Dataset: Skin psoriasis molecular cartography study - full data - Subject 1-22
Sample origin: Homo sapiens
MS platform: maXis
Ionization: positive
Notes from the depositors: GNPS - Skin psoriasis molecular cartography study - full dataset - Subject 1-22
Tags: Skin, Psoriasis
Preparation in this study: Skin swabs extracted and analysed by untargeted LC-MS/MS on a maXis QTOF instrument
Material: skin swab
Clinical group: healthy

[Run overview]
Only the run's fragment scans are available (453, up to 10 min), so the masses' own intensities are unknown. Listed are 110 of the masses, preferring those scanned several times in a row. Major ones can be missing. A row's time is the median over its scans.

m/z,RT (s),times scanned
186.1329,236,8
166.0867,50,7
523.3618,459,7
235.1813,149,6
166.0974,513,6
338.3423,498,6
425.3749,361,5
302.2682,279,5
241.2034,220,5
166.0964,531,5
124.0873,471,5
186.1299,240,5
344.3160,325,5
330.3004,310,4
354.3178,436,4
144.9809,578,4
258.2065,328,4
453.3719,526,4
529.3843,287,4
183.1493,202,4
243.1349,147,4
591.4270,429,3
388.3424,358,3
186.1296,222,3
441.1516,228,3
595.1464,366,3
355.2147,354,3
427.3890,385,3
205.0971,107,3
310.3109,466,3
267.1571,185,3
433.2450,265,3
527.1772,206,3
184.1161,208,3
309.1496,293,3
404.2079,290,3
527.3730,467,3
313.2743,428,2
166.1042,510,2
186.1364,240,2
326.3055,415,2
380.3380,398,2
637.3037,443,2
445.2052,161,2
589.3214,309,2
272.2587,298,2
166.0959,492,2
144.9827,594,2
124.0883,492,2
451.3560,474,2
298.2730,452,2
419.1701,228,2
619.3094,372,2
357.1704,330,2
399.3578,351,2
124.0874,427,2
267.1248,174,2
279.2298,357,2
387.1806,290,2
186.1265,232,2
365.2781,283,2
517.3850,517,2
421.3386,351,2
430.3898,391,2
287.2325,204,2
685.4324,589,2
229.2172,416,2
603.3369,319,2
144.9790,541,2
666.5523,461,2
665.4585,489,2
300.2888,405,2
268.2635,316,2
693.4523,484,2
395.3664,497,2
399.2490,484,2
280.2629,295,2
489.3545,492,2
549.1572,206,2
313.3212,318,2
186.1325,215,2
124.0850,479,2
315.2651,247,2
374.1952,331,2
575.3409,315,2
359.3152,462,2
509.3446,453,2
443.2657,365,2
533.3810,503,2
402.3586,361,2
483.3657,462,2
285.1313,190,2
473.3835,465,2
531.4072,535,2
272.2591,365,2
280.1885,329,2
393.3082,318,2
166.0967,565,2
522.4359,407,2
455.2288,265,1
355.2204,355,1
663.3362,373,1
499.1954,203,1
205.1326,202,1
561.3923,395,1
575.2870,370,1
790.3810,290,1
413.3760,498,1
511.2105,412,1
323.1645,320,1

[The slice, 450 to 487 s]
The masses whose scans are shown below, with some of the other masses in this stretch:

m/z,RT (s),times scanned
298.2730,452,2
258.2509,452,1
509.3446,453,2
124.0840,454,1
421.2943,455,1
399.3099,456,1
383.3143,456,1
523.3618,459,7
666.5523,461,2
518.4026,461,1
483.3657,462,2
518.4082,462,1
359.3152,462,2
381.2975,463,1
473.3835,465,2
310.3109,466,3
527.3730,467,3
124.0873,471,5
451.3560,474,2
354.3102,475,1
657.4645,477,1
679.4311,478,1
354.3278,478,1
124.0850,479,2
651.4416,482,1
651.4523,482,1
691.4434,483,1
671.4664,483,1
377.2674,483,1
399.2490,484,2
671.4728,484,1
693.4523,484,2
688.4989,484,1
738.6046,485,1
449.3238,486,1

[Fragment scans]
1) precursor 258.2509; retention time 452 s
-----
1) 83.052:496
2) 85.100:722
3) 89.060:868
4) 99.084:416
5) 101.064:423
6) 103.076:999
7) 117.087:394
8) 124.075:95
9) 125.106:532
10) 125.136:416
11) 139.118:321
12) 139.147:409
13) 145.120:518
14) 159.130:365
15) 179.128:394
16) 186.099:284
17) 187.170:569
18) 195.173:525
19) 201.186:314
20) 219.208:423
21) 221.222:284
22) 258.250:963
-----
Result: Not annotated.

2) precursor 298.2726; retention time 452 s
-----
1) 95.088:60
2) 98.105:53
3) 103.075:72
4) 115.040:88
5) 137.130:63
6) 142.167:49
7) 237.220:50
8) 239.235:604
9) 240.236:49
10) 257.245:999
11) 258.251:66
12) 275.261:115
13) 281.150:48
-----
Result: Composition C18H36NO2+; not identified further. A better scan would help confirm this. Some main peaks are unassigned, so the spectrum may be mixed.

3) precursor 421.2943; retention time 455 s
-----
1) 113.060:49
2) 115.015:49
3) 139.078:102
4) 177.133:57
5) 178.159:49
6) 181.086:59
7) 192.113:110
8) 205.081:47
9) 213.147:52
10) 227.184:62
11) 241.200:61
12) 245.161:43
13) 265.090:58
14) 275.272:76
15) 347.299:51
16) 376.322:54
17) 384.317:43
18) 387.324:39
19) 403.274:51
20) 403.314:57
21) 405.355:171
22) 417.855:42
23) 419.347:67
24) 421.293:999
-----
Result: Tentative composition C23H42NaO5+. This ion alone may not settle the call.

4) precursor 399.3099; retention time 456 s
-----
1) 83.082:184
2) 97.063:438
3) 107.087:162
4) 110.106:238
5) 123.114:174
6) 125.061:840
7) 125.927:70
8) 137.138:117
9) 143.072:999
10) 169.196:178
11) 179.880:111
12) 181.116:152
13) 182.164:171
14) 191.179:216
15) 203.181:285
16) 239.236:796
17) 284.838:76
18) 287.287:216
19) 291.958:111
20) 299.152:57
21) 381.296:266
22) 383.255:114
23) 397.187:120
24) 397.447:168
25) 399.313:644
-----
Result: Tentative composition C23H43O5+.

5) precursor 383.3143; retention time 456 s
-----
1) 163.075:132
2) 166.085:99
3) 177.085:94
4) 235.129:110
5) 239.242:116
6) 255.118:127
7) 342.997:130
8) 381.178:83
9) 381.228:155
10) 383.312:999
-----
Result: Composition C21H44NaO4+; not identified further. This ion alone may not settle the call.

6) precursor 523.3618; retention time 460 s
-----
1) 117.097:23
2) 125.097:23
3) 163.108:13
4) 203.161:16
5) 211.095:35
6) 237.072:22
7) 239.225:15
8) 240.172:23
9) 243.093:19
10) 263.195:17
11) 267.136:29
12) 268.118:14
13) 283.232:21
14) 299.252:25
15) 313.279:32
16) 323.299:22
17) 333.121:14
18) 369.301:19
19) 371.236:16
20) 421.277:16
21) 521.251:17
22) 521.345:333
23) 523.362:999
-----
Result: Tentative composition C28H52NaO7+. A better scan would help confirm this.

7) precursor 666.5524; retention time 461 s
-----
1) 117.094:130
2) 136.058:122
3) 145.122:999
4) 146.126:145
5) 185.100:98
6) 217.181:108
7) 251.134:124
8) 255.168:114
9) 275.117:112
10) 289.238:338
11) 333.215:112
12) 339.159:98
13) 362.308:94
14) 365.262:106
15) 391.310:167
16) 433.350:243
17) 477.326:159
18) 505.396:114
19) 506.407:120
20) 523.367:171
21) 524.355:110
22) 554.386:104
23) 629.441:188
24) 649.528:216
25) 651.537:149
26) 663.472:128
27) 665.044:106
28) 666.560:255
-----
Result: C36H76NO9+; most likely C36H72O9 as [M+NH4]+. No structure assigned. A better scan would help confirm this. Estimated probability 0.72.
Assigned peaks: 649.528: C36H73O9+ (loss of NH3); 506.407: C27H56NO7+ (loss of C9H20O2); 433.350: C24H49O6+; 362.308: C23H40NO2+; 289.238: C16H33O4+; 217.181: C12H25O3+; 145.122: C8H17O2+
Ranked candidates for C36H72O9 [M+NH4]+: 1,6,11,16,21,26,31,36,41-nonaoxacyclopentatetracontane, C1CCOCCCCOCCCCOCCCCOCCCCOCCCCOCCCCOCCCCOCCCCOC1 (13%); none of these (87%)

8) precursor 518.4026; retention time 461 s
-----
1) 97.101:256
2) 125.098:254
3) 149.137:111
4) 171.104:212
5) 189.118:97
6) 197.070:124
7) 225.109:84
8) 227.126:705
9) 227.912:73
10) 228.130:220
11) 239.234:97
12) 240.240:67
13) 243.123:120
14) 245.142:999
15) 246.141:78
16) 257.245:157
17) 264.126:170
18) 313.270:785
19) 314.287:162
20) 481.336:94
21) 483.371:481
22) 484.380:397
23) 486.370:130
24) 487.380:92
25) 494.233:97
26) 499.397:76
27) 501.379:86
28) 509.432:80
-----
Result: Tentative composition C28H56NO7+. A better scan would help confirm this.

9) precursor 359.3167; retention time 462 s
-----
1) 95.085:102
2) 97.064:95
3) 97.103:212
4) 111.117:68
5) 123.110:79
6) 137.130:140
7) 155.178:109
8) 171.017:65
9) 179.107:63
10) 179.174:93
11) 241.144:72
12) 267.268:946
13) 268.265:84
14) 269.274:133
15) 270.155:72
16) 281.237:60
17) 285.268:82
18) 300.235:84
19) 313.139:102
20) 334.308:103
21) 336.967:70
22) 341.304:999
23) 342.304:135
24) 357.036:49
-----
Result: C21H43O4+; most likely C21H42O4 as [M+H]+. No structure assigned. A better scan would help confirm this. Estimated probability 0.91.
Assigned peaks: 341.304: C21H41O3+ (loss of H2O); 267.268: C18H35O+ (loss of C3H8O3); 111.117: C8H15+; 97.064: C6H9O+; 95.085: C7H11+

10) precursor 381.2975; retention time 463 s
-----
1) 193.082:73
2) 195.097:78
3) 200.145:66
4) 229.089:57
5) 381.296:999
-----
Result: Elutes with scan 9, and together they fit one molecule, C21H42O4, as [M+H]+ there and [M+Na]+ here. The ion is then C21H42NaO4+.

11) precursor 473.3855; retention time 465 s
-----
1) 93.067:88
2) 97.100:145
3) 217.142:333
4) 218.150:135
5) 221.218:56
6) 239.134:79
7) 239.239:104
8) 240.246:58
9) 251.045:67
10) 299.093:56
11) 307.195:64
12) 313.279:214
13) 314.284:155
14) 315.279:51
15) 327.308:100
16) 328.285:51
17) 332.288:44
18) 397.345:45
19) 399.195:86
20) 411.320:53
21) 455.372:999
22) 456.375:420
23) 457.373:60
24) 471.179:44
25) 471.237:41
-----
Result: Tentative composition C27H53O6+. A better scan would help confirm this. Estimated probability 0.79.
Assigned peaks: 455.372: C27H51O5+ (loss of H2O); 217.142: C11H21O4+

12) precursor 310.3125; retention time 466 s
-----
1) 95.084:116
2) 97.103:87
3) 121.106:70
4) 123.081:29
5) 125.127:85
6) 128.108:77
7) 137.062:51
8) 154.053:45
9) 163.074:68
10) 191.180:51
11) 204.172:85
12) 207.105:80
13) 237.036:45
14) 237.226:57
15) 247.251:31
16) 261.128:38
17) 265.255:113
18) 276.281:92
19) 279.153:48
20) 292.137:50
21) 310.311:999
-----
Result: Tentative composition C20H40NO+. A better scan would help confirm this.

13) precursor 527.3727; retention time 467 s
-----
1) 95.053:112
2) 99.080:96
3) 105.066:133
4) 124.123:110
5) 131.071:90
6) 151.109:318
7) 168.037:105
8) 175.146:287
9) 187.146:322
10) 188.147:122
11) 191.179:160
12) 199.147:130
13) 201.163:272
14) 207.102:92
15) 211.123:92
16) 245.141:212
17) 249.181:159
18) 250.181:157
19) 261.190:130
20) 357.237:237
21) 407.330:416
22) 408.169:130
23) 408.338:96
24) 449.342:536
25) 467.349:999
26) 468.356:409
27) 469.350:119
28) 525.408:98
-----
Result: Tentative composition C33H51O5+. Estimated probability 0.89. Likely class: Prenol lipids.
Assigned peaks: 468.356: C31H48O3+•; 467.349: C31H47O3+ (loss of C2H4O2); 449.342: C31H45O2+ (loss of C2H6O3); 407.330: C29H43O+ (loss of C4H8O4); 207.102: C12H15O3+; 201.163: C15H21+; 199.147: C15H19+; 191.179: C14H23+; 131.071: C6H11O3+; 99.080: C6H11O+
Ranked candidates for C33H50O5 [M+H]+: COC(=O)C12CCC3(C)C(=CCC4C5(C)CCC(=O)C(C)(C)C5CCC43C)C1CC(C)(C)C(OC(C)=O)C2 (14%); COC(=O)C12CCC3(C)C(=CCC4C5(C)CCC(OC(C)=O)C(C)(C)C5CCC43C)C1CC(C)(C)C(=O)C2 (13%); none of these (73%)

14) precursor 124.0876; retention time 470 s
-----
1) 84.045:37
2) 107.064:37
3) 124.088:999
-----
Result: Tentative composition C6H10N3+. A better scan would help confirm this.

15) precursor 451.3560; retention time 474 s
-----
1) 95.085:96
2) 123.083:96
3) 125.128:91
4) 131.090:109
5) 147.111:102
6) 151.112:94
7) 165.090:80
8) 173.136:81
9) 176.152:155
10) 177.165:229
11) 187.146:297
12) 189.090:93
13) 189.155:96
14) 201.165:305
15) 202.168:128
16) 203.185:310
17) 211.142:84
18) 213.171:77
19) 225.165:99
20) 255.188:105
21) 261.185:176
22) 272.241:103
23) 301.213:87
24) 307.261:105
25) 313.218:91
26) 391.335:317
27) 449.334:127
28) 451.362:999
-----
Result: Precursor loses C2H4O2 to 391.335. Fragments with one fitting formula: 151.112 C10H15O+.

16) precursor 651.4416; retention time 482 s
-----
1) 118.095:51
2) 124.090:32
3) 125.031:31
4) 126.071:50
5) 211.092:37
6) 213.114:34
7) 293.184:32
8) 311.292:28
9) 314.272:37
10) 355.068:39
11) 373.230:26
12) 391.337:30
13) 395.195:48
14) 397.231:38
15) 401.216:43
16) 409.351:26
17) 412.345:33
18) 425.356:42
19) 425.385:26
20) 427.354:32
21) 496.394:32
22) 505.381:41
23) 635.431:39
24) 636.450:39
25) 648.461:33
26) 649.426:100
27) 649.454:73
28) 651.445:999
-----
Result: Tentative composition C35H64NaO9+. This ion alone may not settle the call.

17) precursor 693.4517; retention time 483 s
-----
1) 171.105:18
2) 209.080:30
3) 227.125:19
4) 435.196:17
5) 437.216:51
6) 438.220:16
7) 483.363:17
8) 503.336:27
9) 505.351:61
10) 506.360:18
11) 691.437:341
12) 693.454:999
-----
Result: Composition C37H66NaO10+; not identified further.

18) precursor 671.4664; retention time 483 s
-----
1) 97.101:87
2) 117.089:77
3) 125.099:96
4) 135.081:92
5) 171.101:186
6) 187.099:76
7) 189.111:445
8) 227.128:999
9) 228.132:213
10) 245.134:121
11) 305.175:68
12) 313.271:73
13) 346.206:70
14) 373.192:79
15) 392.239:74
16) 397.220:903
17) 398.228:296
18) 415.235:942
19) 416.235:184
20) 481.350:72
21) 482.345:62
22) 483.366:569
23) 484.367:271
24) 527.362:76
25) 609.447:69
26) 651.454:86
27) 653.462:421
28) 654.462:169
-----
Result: Tentative composition C37H67O10+.
Assigned peaks: 653.462: C37H65O9+ (loss of H2O); 483.366: C28H51O6+ (loss of C9H16O4); 481.350: C28H49O6+ (loss of C9H18O4); 415.235: C21H35O8+; 398.228: C21H34O7+•; 397.220: C21H33O7+; 305.175: C18H25O4+; 245.134: C19H17+; 227.128: C12H19O4+; 189.111: C9H17O4+; 171.101: C9H15O3+; 135.081: C9H11O+; 97.101: C7H13+

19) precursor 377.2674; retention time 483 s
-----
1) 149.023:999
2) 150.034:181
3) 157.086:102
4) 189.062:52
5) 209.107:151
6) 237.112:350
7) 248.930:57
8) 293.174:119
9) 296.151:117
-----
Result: Tentative composition C23H37O4+. Estimated probability 0.74. Likely class: Benzene and substituted derivatives.
Assigned peaks: 293.174: C17H25O4+ (loss of C6H12); 237.112: C13H17O4+ (loss of C10H20); 157.086: C8H13O3+; 149.023: C8H5O3+
Ranked candidates for C23H36O4 [M+H]+: 2-O-decyl 1-O-pentyl benzene-1,2-dicarboxylate, CCCCCCCCCCOC(=O)c1ccccc1C(=O)OCCCCC (29%); CCCCCOC(=O)c1ccccc1C(=O)OC(CC)CCC(CC)CC (5%); 1-O-decyl 2-O-(3-methylbutyl) benzene-1,2-dicarboxylate, CCCCCCCCCCOC(=O)c1ccccc1C(=O)OCCC(C)C (5%); 2-O-decan-2-yl 1-O-pentyl benzene-1,2-dicarboxylate, CCCCCCCCC(C)OC(=O)c1ccccc1C(=O)OCCCCC (4%); 2-O-hexan-3-yl 1-O-nonyl benzene-1,2-dicarboxylate, CCCCCCCCCOC(=O)c1ccccc1C(=O)OC(CC)CCC (4%); none of these (53%)

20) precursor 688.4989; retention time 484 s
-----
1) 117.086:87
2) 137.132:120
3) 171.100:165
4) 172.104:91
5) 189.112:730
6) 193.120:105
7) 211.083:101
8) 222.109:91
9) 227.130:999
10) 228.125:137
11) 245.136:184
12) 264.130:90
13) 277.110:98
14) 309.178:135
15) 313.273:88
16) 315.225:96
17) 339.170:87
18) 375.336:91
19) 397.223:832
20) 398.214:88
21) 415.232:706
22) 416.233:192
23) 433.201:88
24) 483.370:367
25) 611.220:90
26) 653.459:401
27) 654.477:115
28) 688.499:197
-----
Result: Composition C37H70NO10+; not identified further. Estimated probability 0.95. Likely class: Glycerolipids. A better scan would help confirm this.
Assigned peaks: 688.499: C37H70NO10+ (precursor); 653.459: C37H65O9+ (loss of H2O + NH3); 483.370: C28H51O6+; 415.232: C21H35O8+; 313.273: C19H37O3+; 227.130: C15H17NO+•; 211.083: C7H15O7+; 189.112: C9H17O4+; 171.100: C9H15O3+; 137.132: C10H17+

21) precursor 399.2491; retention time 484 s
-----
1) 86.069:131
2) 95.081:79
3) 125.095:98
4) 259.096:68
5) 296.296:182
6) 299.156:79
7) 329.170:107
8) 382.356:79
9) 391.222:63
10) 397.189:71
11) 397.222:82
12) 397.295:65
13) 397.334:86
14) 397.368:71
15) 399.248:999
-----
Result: Tentative composition C23H36NaO4+. A better scan would help confirm this.

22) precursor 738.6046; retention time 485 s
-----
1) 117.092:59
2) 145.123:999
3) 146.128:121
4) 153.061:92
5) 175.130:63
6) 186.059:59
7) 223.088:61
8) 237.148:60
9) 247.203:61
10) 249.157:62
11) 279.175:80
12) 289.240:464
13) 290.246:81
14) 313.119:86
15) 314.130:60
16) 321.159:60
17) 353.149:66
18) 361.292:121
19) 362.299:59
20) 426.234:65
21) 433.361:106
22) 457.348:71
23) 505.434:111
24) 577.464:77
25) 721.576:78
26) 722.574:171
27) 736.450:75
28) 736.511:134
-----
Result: Fragments with one fitting formula: 145.123 C8H17O2+, 117.092 C6H13O2+.

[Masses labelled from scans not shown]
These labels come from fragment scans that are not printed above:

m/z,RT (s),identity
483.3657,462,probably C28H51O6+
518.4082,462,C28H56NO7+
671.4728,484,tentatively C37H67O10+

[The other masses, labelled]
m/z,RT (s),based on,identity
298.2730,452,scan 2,probably C18H36NO2+ (the spectrum may be mixed)
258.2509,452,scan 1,unlabelled
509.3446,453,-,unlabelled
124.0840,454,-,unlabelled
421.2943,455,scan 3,tentatively C23H42NaO5+
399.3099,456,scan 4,tentatively C23H43O5+
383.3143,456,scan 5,probably C21H44NaO4+
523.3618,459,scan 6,tentatively C28H52NaO7+
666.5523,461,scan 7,probably C36H72O9 [M+NH4]+
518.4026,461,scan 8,tentatively C28H56NO7+
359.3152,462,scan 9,probably C21H42O4 [M+H]+
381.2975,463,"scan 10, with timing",probably [M+Na]+ of the molecule that gives 359.3152 (C21H42O4)
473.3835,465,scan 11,tentatively C27H53O6+
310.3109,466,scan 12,tentatively C20H40NO+
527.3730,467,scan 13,tentatively C33H51O5+
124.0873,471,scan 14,tentatively C6H10N3+
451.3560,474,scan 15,unlabelled
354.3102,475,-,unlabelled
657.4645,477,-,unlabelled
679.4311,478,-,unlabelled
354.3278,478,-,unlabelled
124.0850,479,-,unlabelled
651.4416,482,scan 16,tentatively C35H64NaO9+
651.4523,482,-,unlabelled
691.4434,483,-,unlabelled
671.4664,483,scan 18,tentatively C37H67O10+
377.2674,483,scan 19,tentatively C23H37O4+
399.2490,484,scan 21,tentatively C23H36NaO4+
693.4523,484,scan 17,probably C37H66NaO10+
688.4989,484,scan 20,probably C37H70NO10+
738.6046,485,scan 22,unlabelled
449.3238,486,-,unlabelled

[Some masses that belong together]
- At 462 s, 2 masses probably come from one molecule, C21H42O4: 359.3152 [M+H]+ and 381.2975 [M+Na]+.